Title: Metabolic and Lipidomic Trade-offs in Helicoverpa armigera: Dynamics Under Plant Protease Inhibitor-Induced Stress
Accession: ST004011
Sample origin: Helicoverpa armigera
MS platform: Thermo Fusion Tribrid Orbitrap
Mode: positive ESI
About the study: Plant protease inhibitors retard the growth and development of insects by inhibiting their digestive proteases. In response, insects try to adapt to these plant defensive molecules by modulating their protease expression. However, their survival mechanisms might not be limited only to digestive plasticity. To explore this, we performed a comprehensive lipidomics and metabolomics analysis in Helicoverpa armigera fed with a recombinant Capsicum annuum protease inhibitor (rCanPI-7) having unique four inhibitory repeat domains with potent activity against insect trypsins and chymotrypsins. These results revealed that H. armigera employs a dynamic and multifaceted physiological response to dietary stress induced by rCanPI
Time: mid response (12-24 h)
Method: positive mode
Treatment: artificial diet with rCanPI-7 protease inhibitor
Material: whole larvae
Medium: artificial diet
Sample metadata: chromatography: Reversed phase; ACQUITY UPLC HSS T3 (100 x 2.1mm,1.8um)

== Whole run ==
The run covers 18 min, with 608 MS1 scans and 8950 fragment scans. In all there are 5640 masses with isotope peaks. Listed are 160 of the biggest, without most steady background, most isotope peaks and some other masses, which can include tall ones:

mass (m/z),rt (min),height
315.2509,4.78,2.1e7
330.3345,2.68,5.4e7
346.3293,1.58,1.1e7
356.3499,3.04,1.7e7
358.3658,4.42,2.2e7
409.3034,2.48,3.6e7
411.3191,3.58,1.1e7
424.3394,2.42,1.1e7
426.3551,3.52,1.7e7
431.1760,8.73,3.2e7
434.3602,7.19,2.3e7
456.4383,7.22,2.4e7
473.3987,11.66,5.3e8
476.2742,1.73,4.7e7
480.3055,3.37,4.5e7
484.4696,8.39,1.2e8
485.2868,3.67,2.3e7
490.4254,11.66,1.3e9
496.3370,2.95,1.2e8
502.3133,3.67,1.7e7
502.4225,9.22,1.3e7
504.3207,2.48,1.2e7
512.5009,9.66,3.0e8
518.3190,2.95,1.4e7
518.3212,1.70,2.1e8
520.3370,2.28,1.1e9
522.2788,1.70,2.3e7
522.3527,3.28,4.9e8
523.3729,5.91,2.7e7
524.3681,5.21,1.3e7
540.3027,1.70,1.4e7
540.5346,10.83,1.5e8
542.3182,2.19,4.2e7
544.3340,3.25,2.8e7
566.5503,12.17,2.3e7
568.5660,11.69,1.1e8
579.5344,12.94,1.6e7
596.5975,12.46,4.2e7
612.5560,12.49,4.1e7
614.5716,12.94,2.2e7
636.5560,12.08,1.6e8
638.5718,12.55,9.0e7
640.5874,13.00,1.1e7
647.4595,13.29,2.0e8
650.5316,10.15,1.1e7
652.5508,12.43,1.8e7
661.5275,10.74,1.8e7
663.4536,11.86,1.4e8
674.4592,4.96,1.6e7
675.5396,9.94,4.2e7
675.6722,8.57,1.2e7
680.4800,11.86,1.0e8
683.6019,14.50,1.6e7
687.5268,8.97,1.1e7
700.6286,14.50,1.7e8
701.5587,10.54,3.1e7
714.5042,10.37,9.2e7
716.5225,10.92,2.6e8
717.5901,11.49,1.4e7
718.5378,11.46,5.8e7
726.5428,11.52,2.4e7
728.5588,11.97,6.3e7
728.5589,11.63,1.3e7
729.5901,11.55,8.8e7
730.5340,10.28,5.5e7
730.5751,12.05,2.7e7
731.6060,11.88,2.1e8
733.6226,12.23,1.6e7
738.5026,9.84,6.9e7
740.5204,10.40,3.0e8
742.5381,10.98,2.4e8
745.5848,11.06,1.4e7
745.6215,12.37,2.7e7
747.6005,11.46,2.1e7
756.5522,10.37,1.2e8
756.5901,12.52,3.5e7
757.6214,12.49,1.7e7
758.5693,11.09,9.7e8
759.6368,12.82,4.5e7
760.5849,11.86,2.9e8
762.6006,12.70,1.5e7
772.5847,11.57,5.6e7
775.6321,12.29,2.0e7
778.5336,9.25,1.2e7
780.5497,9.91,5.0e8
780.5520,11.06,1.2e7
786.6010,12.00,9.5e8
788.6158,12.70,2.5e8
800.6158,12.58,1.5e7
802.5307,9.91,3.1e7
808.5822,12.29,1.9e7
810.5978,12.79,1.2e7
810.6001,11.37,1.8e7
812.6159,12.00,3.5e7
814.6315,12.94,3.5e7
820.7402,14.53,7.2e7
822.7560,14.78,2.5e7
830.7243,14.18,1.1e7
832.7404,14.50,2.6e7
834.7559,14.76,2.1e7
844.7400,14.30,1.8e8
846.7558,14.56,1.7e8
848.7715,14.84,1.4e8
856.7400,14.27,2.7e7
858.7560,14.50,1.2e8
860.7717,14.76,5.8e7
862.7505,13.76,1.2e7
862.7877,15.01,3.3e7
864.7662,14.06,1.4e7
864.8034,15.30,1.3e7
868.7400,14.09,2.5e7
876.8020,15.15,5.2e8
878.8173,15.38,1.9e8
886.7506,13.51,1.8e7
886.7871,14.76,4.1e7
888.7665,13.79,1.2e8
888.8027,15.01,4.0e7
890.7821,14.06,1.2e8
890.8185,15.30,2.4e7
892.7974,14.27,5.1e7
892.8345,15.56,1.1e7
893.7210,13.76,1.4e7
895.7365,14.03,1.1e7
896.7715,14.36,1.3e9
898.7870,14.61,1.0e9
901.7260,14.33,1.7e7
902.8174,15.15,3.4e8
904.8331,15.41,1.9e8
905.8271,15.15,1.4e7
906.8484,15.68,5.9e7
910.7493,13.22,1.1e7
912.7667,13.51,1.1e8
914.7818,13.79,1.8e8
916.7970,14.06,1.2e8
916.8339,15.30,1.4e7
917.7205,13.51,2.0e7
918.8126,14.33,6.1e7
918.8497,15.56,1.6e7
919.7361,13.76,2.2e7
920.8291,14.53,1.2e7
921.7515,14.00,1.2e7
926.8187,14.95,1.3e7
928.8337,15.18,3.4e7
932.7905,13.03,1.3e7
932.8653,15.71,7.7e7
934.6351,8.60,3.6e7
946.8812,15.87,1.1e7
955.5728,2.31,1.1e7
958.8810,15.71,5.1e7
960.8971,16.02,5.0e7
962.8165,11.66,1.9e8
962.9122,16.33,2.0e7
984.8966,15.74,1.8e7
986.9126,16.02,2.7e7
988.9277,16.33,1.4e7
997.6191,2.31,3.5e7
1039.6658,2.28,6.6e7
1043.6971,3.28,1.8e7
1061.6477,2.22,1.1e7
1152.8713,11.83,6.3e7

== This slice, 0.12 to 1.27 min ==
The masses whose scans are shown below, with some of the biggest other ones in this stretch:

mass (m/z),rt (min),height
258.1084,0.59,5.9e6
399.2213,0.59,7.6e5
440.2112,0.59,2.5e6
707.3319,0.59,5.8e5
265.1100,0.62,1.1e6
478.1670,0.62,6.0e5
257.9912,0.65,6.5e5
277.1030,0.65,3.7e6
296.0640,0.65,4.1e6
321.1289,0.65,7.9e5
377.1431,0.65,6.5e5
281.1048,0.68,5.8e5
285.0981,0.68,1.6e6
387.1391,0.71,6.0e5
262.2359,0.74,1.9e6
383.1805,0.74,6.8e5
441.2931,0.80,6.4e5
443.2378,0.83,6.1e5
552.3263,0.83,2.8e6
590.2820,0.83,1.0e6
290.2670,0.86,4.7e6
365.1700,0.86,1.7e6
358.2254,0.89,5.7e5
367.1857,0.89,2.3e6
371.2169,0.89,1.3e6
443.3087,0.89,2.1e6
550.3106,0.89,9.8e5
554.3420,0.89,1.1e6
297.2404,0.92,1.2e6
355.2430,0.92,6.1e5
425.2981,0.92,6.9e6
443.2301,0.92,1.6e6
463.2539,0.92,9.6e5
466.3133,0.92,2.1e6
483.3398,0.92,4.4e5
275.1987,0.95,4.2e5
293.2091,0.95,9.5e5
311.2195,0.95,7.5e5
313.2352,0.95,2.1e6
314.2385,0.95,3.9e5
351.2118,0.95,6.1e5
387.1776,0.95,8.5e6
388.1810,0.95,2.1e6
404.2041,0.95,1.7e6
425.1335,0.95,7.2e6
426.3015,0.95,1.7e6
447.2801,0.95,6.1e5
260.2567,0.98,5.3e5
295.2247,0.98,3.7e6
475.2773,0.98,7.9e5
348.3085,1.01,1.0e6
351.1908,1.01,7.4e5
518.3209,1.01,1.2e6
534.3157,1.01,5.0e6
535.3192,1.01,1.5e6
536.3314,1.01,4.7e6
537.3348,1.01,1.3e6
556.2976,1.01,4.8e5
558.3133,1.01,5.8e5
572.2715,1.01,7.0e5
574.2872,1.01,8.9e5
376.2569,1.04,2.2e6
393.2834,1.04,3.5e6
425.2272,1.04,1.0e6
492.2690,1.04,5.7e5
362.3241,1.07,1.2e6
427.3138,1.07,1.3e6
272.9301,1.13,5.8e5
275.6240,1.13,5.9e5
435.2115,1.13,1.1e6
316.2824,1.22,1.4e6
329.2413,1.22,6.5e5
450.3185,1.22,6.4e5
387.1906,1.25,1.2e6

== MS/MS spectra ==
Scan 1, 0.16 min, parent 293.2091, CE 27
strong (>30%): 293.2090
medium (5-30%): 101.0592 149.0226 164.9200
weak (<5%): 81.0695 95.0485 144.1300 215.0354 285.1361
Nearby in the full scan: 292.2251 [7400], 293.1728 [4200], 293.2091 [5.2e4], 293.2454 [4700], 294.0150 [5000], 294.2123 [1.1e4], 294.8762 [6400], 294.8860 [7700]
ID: Tentative composition C18H29O3+. This scan alone may not settle the call.

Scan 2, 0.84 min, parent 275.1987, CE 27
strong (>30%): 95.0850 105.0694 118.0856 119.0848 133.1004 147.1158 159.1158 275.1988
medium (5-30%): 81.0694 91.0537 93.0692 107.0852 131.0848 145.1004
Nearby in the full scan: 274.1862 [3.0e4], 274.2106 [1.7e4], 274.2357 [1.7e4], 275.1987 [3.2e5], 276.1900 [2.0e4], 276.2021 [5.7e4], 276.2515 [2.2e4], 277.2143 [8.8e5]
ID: Tentative composition C18H27O2+. May be an in-source fragment.
Peak assignments: m/z 81.0694 C6H9+; m/z 91.0537 C7H7+; m/z 93.0692 C7H9+; m/z 95.0850 C7H11+; m/z 105.0694 C8H9+; m/z 107.0852 C8H11+; m/z 119.0848 C9H11+; m/z 131.0848 C10H11+; m/z 133.1004 C10H13+; m/z 145.1004 C11H13+; m/z 147.1158 C11H15+; m/z 159.1158 C12H15+; m/z 275.1988 precursor

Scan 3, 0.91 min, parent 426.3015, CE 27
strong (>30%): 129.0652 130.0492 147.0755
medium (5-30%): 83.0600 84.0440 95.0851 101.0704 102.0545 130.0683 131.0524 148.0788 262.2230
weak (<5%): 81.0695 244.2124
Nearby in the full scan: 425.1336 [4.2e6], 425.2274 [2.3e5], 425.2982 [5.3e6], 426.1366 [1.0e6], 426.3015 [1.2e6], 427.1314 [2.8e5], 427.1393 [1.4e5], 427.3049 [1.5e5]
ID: C23H41N2O5+; most likely C23H40N2O5 as [M+H]+. No structure assigned. What was isolated is the M+1 isotope of that ion.

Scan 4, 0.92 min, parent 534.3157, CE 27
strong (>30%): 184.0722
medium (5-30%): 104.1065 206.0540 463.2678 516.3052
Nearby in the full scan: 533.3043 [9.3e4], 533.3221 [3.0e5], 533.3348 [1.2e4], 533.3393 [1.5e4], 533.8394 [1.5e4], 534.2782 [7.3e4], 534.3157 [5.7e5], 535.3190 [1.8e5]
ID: Probably PC 18:2, C26H48NO8P, as [M+H]+.
Peak assignments: m/z 104.1065 C5H14NO+; m/z 184.0722 C5H15NO4P+; m/z 516.3052 C26H47NO7P+

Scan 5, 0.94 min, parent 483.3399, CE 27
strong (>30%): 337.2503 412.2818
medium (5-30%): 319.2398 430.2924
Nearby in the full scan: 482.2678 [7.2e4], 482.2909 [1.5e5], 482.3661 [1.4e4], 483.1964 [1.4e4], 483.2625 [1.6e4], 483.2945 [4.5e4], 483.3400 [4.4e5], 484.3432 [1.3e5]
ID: [M+NH4]+ of C26H43NO6; best candidate, uncertain: glycocholic acid, CC(CCC(=O)NCC(=O)O)C1CCC2C3C(O)CC4CC(O)CCC4(C)C3CC(O)C12C.
Candidates for C26H43NO6 [M+NH4]+, with the chance of each: glycocholic acid, CC(CCC(=O)NCC(=O)O)C1CCC2C3C(O)CC4CC(O)CCC4(C)C3CC(O)C12C 0.59; other 0.41
Peak assignments: m/z 412.2818 C26H38NO3+; m/z 430.2924 C26H40NO4+

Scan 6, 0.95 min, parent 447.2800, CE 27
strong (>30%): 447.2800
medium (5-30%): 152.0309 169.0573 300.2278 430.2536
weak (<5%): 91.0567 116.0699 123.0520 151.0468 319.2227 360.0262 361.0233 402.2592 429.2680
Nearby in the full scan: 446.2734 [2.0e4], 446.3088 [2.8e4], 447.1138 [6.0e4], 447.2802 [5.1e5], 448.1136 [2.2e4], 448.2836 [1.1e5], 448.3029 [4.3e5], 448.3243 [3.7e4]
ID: C23H40N2NaO5+; most likely C23H40N2O5 as [M+Na]+. No structure assigned. Another ion of the same compound would help confirm this.
Peak assignments: m/z 116.0699 C5H10NO2+; m/z 123.0520 C4H8N2NaO+; m/z 151.0468 C5H8N2NaO2+; m/z 152.0309 C5H7NNaO3+; m/z 169.0573 C5H10N2NaO3+; m/z 402.2592 C22H37NNaO4+; m/z 429.2680 C23H38N2NaO4+; m/z 430.2536 C23H37NNaO5+; m/z 447.2800 precursor

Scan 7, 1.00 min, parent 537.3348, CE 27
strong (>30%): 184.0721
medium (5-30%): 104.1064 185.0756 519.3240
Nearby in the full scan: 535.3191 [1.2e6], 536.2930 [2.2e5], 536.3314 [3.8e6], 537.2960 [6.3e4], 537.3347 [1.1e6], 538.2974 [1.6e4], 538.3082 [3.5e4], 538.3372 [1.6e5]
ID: A weak lead: LPC 18:2;O, C26H50NO8P, [M+H]+. What was isolated is the M+1 isotope of that ion.

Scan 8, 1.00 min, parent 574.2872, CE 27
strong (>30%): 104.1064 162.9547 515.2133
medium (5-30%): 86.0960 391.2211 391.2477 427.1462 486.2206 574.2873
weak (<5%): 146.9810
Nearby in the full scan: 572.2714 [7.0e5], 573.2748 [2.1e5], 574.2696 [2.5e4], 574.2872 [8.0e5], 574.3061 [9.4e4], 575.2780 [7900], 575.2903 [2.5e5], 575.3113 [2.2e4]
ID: A weak lead: LPC 18:2;O, C26H50NO8P, [M+K]+. Another ion of the same compound would help confirm this.
Peak assignments: m/z 86.0960 C5H12N+; m/z 104.1064 C5H14NO+; m/z 162.9547 C2H5KO4P+; m/z 515.2133 C23H41KO8P+; m/z 574.2873 precursor

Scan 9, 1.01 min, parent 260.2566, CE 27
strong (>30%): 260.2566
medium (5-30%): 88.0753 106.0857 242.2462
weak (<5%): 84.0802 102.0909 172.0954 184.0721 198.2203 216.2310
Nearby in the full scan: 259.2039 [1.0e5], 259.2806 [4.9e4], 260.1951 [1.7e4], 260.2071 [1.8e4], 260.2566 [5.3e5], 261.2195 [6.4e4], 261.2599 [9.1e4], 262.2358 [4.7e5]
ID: C15H34NO2+; most likely C15H33NO2 as [M+H]+. No structure assigned.
Candidates, with the chance of each: Pentadecanoic acid, CCCCCCCCCCCCCCC(=O)O as [M+NH4]+ 0.11; 2-[2-hydroxyethyl(undecyl)amino]ethanol, CCCCCCCCCCCN(CCO)CCO as [M+H]+ (in silico) 0.08; other 0.81
Peak assignments: m/z 84.0802 C5H10N+; m/z 88.0753 C4H10NO+; m/z 102.0909 C5H12NO+; m/z 106.0857 C4H12NO2+; m/z 198.2203 C13H28N+; m/z 216.2310 C13H30NO+; m/z 242.2462 C15H32NO+; m/z 260.2566 precursor

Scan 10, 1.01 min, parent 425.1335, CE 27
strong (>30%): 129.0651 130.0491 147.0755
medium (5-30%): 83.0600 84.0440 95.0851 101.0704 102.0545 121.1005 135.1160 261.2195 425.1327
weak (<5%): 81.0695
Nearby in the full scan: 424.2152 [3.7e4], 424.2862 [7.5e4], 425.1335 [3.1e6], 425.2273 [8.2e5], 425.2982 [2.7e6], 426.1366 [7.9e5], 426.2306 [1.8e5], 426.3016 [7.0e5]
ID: Tentative composition C22H26KO6+. Another ion of the same compound would help confirm this. Much of the strong signal is not assigned to this ion. The spectrum may be mixed.

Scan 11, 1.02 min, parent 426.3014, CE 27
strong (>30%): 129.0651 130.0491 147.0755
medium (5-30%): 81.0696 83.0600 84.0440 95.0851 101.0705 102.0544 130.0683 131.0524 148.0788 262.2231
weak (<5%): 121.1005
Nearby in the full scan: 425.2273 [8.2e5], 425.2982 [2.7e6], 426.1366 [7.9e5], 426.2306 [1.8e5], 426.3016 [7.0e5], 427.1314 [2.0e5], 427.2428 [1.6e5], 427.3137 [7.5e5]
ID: C23H41N2O5+; most likely C23H40N2O5 as [M+H]+. No structure assigned. Likely class: Carboxylic acids and derivatives. What was isolated is the M+1 isotope of that ion. The spectrum may be mixed.

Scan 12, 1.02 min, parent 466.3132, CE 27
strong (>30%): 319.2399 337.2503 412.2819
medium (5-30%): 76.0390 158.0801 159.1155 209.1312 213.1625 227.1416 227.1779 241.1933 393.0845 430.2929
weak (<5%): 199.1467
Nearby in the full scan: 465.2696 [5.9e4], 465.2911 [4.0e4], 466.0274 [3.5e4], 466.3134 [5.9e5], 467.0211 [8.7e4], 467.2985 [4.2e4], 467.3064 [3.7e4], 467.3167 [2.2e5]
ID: Appears at about the same time as scan 5, and together they fit one molecule, C26H43NO6, as [M+NH4]+ there and [M+H]+ here. [M+H]+ of C26H43NO6, probably glycocholic acid, CC(CCC(=O)NCC(=O)O)C1CCC2C3C(O)CC4CC(O)CCC4(C)C3CC(O)C12C. Likely class: Steroids and steroid derivatives.
Candidates for C26H43NO6 [M+H]+, with the chance of each: glycocholic acid, CC(CCC(=O)NCC(=O)O)C1CCC2C3C(O)CC4CC(O)CCC4(C)C3CC(O)C12C 0.72; CC(CCC(=O)NCC(=O)O)C1CCC2C3(O)CCC4CC(O)CCC4(C)C3CC(O)C12C 0.06; other 0.22
Peak assignments: m/z 76.0390 C2H6NO2+; m/z 158.0801 C7H12NO3+ from *C(C)CCC(=O)NCC(=O)O; m/z 159.1155 C12H15+; m/z 199.1467 C15H19+; m/z 209.1312 C16H17+; m/z 213.1625 C16H21+; m/z 227.1416 C16H19O+; m/z 227.1779 C17H23+; m/z 241.1933 C18H25+; m/z 319.2399 C24H31+; m/z 337.2503 C24H33O+; m/z 412.2819 C26H38NO3+; m/z 430.2929 C26H40NO4+

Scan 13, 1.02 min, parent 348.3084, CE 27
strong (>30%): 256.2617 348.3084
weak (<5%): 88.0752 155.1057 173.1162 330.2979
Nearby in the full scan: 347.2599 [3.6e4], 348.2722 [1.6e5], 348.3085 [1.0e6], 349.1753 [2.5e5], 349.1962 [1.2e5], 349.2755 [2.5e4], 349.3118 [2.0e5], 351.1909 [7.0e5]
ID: Tentative composition C19H42NO4+.
Peak assignments: m/z 88.0752 C4H10NO+; m/z 155.1057 C9H15O2+; m/z 173.1162 C9H17O3+; m/z 256.2617 C16H34NO+; m/z 330.2979 C19H40NO3+; m/z 348.3084 precursor

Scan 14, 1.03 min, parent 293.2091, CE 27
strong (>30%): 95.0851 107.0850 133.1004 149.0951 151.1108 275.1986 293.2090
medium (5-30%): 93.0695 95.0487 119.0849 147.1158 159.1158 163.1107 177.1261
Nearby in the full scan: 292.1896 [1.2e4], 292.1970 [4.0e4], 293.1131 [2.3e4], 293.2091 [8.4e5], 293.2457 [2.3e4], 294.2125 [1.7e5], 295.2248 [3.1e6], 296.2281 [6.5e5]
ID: A weak lead: FA 18:4;O, C18H28O3, [M+H]+.
Peak assignments: m/z 93.0695 C7H9+; m/z 95.0487 C6H7O+; m/z 95.0851 C7H11+; m/z 107.0850 C8H11+; m/z 119.0849 C9H11+; m/z 133.1004 C10H13+; m/z 147.1158 C11H15+; m/z 149.0951 C10H13O+; m/z 151.1108 C10H15O+; m/z 159.1158 C12H15+; m/z 163.1107 C11H15O+; m/z 177.1261 C12H17O+; m/z 275.1986 C18H27O2+; m/z 293.2090 precursor

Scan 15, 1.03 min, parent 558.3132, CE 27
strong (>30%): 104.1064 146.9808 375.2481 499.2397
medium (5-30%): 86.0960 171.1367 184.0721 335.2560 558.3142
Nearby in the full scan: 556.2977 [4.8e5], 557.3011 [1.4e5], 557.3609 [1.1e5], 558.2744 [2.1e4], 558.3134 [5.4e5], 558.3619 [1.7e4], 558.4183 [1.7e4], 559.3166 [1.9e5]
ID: Comes out with scan 8, and together they fit one molecule, C26H50NO8P, as [M+K]+ there and [M+Na]+ here. A weak lead: LPC 18:2;O, C26H50NO8P, [M+Na]+. Another ion of the same compound would help confirm this.
Peak assignments: m/z 86.0960 C5H12N+; m/z 104.1064 C5H14NO+; m/z 146.9808 C2H5NaO4P+; m/z 171.1367 C10H19O2+; m/z 499.2397 C23H41NaO8P+; m/z 558.3142 precursor

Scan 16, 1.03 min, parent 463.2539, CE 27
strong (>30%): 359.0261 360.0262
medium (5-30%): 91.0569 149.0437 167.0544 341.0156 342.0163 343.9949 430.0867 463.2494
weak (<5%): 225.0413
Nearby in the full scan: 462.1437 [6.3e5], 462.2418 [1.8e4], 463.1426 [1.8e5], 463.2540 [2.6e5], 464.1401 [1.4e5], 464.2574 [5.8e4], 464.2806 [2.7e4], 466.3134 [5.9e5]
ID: Comes out with scan 6, and the two masses fit one molecule, C23H40N2O5, as [M+Na]+ there and [M+K]+ here. That would make the ion C23H40KN2O5+.

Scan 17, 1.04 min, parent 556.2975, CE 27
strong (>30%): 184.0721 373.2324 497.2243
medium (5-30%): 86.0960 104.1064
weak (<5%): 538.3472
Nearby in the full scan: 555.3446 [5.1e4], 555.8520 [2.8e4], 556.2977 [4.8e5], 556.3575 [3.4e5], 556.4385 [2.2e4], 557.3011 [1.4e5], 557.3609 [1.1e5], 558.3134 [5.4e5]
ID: Elutes with scan 4, and together they fit one molecule, C26H48NO8P, as [M+H]+ there and [M+Na]+ here. That would make the ion C26H48NNaO8P+.
Peak assignments: m/z 86.0960 C5H12N+; m/z 104.1064 C5H14NO+; m/z 497.2243 C23H39NaO8P+

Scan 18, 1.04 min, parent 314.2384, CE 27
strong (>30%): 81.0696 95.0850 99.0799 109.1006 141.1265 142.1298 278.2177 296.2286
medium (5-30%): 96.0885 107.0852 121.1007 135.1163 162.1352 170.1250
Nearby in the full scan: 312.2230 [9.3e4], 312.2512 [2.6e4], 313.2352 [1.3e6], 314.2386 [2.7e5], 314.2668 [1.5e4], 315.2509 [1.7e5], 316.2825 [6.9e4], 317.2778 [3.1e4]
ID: Tentative composition C18H33O4+. What was isolated is the M+1 isotope of that ion.

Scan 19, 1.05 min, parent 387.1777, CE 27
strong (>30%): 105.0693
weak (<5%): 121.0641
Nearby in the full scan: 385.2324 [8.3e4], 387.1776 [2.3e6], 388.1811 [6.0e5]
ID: Comes out with scan 10, and the two masses fit one molecule, C22H26O6, as [M+K]+ there and [M+H]+ here. [M+H]+ of C22H26O6; best candidate, uncertain: Cc1ccc(C2OC3COC(c4ccc(C)cc4)OC3C(C(O)CO)O2)cc1.
Candidates for C22H26O6 [M+H]+, with the chance of each: Cc1ccc(C2OC3COC(c4ccc(C)cc4)OC3C(C(O)CO)O2)cc1 0.66; Cc1ccccc1C1OC2COC(c3ccccc3C)OC2C(C(O)CO)O1 0.03; other 0.31
Peak assignments: m/z 105.0693 C8H9+; m/z 121.0641 C8H9O+

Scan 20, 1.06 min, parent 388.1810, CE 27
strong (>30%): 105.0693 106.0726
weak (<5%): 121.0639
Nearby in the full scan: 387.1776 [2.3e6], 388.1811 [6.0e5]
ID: [M+H]+ of C22H26O6; best candidate, uncertain: Cc1ccc(C2OC3COC(c4ccc(C)cc4)OC3C(C(O)CO)O2)cc1. What was isolated is the M+1 isotope of that ion.

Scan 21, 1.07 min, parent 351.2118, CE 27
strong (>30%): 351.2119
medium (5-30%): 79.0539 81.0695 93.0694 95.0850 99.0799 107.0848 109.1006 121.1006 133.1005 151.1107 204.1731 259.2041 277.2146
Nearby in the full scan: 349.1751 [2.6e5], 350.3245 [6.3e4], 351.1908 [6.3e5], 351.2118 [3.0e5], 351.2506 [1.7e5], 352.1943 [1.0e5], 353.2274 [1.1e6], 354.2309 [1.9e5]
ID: Tentative composition C18H32NaO5+. Another ion of the same compound would help confirm this. The spectrum may be mixed.
Peak assignments: m/z 79.0539 C6H7+; m/z 81.0695 C6H9+; m/z 93.0694 C7H9+; m/z 95.0850 C7H11+; m/z 99.0799 C6H11O+; m/z 107.0848 C8H11+; m/z 109.1006 C8H13+; m/z 121.1006 C9H13+; m/z 133.1005 C10H13+; m/z 151.1107 C10H15O+; m/z 351.2119 precursor

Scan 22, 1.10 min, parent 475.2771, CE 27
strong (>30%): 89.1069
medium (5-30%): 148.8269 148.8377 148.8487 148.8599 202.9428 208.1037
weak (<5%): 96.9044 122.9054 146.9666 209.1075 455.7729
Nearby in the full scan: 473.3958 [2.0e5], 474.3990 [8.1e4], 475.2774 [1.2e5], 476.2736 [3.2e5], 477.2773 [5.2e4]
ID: Tentative composition C24H40N2NaO6+. Another ion of the same compound would help confirm this.
Peak assignments: m/z 89.1069 C4H13N2+; m/z 209.1075 C14H13N2+

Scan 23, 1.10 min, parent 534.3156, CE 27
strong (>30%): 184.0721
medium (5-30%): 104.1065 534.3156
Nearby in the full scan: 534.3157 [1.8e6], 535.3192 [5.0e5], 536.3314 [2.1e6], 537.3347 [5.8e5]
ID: Probably PC 18:2, C26H48NO8P, as [M+H]+.
Peak assignments: m/z 104.1065 C5H14NO+; m/z 184.0721 C5H15NO4P+; m/z 534.3156 precursor

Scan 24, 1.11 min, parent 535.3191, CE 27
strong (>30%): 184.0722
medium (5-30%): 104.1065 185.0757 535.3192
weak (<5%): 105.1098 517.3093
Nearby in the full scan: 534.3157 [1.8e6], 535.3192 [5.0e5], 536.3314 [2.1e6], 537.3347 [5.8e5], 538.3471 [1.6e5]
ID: Probably PC 18:2, C26H48NO8P, as [M+H]+. What was isolated is the M+1 isotope of that ion.

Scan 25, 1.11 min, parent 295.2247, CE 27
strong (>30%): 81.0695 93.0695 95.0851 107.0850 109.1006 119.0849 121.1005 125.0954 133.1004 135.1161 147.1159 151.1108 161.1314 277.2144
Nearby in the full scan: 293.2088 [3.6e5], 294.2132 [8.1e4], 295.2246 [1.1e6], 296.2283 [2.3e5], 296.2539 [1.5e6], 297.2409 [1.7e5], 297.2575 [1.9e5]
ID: Tentative composition C18H31O3+.
Peak assignments: m/z 81.0695 C6H9+; m/z 93.0695 C7H9+; m/z 95.0851 C7H11+; m/z 107.0850 C8H11+; m/z 109.1006 C8H13+; m/z 119.0849 C9H11+; m/z 121.1005 C9H13+; m/z 125.0954 C8H13O+; m/z 133.1004 C10H13+; m/z 135.1161 C10H15+; m/z 147.1159 C11H15+; m/z 151.1108 C10H15O+; m/z 161.1314 C12H17+; m/z 277.2144 C18H29O2+

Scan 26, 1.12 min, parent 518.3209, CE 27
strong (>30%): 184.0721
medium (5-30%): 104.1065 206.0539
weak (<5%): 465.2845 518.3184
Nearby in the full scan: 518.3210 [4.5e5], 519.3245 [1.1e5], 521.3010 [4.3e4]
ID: C26H49NO7P+; most likely C26H48NO7P as [M+H]+. No structure assigned.
Peak assignments: m/z 104.1065 C5H14NO+; m/z 184.0721 C5H15NO4P+; m/z 518.3184 precursor

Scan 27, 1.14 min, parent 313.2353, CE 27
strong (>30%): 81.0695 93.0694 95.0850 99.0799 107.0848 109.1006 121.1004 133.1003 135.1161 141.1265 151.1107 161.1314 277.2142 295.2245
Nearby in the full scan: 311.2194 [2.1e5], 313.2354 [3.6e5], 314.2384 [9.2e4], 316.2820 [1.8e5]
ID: Composition C18H33O4+; not identified further. This scan alone may not settle the call.
Peak assignments: m/z 81.0695 C6H9+; m/z 93.0694 C7H9+; m/z 95.0850 C7H11+; m/z 99.0799 C6H11O+; m/z 107.0848 C8H11+; m/z 109.1006 C8H13+; m/z 121.1004 C9H13+; m/z 133.1003 C10H13+; m/z 135.1161 C10H15+; m/z 141.1265 C9H17O+; m/z 151.1107 C10H15O+; m/z 161.1314 C12H17+; m/z 277.2142 C18H29O2+; m/z 295.2245 C18H31O3+

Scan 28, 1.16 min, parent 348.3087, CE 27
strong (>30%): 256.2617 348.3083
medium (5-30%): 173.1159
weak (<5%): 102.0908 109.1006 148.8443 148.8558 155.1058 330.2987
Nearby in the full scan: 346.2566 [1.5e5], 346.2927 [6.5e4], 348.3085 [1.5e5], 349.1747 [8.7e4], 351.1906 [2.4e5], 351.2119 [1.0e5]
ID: Tentative composition C19H42NO4+.
Peak assignments: m/z 102.0908 C5H12NO+; m/z 109.1006 C8H13+; m/z 155.1058 C9H15O2+; m/z 173.1159 C9H17O3+; m/z 256.2617 C16H34NO+; m/z 330.2987 C19H40NO3+; m/z 348.3083 precursor

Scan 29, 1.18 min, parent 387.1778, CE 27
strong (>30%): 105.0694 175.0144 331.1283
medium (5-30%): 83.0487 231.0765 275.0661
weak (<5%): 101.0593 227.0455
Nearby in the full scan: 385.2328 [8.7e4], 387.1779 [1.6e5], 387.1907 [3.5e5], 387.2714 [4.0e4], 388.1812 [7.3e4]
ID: Appears at about the same time as scan 10, and the two masses fit one molecule, C22H26O6, as [M+K]+ there and [M+H]+ here. So this ion is probably C22H27O6+.

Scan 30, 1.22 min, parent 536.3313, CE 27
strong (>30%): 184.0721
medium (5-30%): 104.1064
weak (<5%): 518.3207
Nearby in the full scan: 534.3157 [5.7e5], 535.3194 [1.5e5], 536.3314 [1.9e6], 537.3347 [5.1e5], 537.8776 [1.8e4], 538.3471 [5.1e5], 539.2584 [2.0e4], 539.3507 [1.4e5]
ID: This mass peaks at the same time as that of scan 8, and together they fit one molecule, C26H50NO8P, as [M+K]+ there and [M+H]+ here. A weak lead: LPC 18:2;O, C26H50NO8P, [M+H]+.
Peak assignments: m/z 104.1064 C5H14NO+; m/z 184.0721 C5H15NO4P+; m/z 518.3207 C26H49NO7P+

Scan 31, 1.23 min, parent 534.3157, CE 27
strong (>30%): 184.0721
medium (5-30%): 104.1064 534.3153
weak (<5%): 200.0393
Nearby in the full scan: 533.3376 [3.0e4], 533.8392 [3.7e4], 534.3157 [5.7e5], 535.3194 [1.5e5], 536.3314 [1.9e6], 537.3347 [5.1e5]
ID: Probably PC 18:2, C26H48NO8P, as [M+H]+.
Peak assignments: m/z 104.1064 C5H14NO+; m/z 184.0721 C5H15NO4P+; m/z 534.3153 precursor

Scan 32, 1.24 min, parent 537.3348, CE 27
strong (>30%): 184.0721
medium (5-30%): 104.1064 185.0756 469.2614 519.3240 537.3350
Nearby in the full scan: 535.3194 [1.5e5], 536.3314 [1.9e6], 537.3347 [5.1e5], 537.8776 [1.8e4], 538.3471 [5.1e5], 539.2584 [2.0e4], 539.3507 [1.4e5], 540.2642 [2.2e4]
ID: A weak lead: LPC 18:2;O, C26H50NO8P, [M+H]+. What was isolated is the M+1 isotope of that ion.

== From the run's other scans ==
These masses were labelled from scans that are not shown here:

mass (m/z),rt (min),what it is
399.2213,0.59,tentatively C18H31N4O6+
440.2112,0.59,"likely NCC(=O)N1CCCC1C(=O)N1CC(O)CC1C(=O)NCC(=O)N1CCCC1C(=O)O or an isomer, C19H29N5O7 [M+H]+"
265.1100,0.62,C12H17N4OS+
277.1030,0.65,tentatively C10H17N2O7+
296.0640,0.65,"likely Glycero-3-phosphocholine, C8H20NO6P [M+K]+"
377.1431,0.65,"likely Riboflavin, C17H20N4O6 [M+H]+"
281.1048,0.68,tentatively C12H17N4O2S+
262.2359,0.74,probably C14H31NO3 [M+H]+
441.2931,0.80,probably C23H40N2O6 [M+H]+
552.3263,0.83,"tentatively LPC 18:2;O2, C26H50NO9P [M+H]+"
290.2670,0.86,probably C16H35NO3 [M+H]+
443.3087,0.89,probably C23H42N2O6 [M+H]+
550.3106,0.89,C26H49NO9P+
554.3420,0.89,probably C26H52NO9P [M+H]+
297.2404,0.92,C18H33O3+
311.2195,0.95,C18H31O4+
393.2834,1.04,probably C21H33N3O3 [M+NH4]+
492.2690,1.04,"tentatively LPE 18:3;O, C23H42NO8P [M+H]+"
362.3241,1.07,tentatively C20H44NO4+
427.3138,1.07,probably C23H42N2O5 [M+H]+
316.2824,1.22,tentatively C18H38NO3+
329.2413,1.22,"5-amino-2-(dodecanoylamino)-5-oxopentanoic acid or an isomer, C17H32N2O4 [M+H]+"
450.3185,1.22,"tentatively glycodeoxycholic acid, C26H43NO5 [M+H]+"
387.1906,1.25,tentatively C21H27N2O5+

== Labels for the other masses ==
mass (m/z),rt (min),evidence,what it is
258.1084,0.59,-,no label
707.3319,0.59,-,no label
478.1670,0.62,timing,probably [M+K]+ of the molecule that gives 440.2112 (C19H29N5O7)
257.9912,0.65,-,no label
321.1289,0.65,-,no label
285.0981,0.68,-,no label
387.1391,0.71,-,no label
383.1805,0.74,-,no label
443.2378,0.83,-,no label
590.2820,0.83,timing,probably [M+K]+ of the molecule that gives 552.3263 (tentatively LPC 18:2;O2)
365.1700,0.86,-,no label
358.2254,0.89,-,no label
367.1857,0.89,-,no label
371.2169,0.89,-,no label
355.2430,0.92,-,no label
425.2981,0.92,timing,probably [M+H-H2O]+ of the molecule that gives 443.3087 (C23H42N2O6)
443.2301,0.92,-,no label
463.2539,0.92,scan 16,"tentatively C23H40KN2O5+ (the spectrum may be mixed), which with 447.2801 fits [M+K]+ of C23H40N2O5"
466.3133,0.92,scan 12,"likely glycocholic acid, C26H43NO6 [M+H]+"
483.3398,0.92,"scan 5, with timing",probably [M+NH4]+ of the molecule that gives 466.3133 (likely glycocholic acid)
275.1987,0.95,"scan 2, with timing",probably [M+H-H2O]+ of the molecule that gives 293.2091 (tentatively FA 18:4;O)
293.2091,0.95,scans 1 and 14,"tentatively FA 18:4;O, C18H28O3 [M+H]+"
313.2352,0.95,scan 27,probably C18H33O4+
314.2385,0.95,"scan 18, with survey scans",probably an isotope peak of 313.2352
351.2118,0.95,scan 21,tentatively C18H32NaO5+ (the spectrum may be mixed)
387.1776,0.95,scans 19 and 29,"tentatively Cc1ccc(C2OC3COC(c4ccc(C)cc4)OC3C(C(O)CO)O2)cc1, C22H26O6 [M+H]+"
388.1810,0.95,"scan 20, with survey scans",probably an isotope peak of 387.1776
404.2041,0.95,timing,probably [M+NH4]+ of the molecule that gives 387.1776 (C22H26O6)
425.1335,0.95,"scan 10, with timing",probably [M+K]+ of the molecule that gives 387.1776 (C22H26O6)
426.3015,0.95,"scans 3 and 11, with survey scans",probably an isotope peak of 425.2981
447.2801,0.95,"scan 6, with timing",probably [M+Na]+ of the molecule that gives 463.2539 (tentatively C23H40N2O5)
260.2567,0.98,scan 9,probably C15H33NO2 [M+H]+
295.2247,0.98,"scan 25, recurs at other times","tentatively C18H31O3+ (perhaps background, or a peak's tail)"
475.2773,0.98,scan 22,tentatively C24H40N2NaO6+
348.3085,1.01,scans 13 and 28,tentatively C19H42NO4+
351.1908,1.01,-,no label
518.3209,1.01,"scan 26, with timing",probably [M+H-H2O]+ of the molecule that gives 536.3314 (tentatively LPC 18:2;O)
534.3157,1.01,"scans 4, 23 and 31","likely PC 18:2, C26H48NO8P [M+H]+"
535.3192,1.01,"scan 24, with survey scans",probably an isotope peak of 534.3157
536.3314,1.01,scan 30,"tentatively LPC 18:2;O, C26H50NO8P [M+H]+"
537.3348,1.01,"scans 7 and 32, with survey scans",probably an isotope peak of 536.3314
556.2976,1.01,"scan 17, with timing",probably [M+Na]+ of the molecule that gives 534.3157 (likely PC 18:2)
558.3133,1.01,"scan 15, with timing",probably [M+Na]+ of the molecule that gives 536.3314 (tentatively LPC 18:2;O)
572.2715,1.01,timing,probably [M+K]+ of the molecule that gives 534.3157 (likely PC 18:2)
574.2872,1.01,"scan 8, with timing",probably [M+K]+ of the molecule that gives 536.3314 (tentatively LPC 18:2;O)
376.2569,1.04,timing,probably [M+H]+ of the molecule that gives 393.2834 (C21H33N3O3)
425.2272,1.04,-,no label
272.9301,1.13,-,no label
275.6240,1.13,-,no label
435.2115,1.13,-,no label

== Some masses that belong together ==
- At 0.59 min, 2 masses probably come from one molecule, likely NCC(=O)N1CCCC1C(=O)N1CC(O)CC1C(=O)NCC(=O)N1CCCC1C(=O)O or an isomer (C19H29N5O7): 440.2112 [M+H]+ and 478.1670 [M+K]+.
- At 0.83 min, 2 masses probably come from one molecule, tentatively LPC 18:2;O2 (C26H50NO9P): 552.3263 [M+H]+ and 590.2820 [M+K]+.
- At 0.89 min, 2 masses probably come from one molecule, C23H42N2O6: 443.3087 [M+H]+ and 425.2981 [M+H-H2O]+.
- At 0.92 min, 2 masses probably come from one molecule, likely glycocholic acid (C26H43NO6): 466.3133 [M+H]+ and 483.3398 [M+NH4]+.
- At 0.92 min, 2 masses probably come from one molecule, C23H40N2O5: 463.2539 [M+K]+ and 447.2801 [M+Na]+.
- At 0.95 min, 3 masses probably come from one molecule, tentatively Cc1ccc(C2OC3COC(c4ccc(C)cc4)OC3C(C(O)CO)O2)cc1 (C22H26O6): 387.1776 [M+H]+, 404.2041 [M+NH4]+ and 425.1335 [M+K]+.
- At 0.95 min, 2 masses probably come from one molecule, tentatively FA 18:4;O (C18H28O3): 293.2091 [M+H]+ and 275.1987 [M+H-H2O]+.
- At 1.01 min, 3 masses probably come from one molecule, likely PC 18:2 (C26H48NO8P): 534.3157 [M+H]+, 556.2976 [M+Na]+ and 572.2715 [M+K]+.
- At 1.01 min, 4 masses probably come from one molecule, tentatively LPC 18:2;O (C26H50NO8P): 536.3314 [M+H]+, 558.3133 [M+Na]+, 574.2872 [M+K]+ and 518.3209 [M+H-H2O]+.
- At 1.04 min, 2 masses probably come from one molecule, C21H33N3O3: 393.2834 [M+NH4]+ and 376.2569 [M+H]+.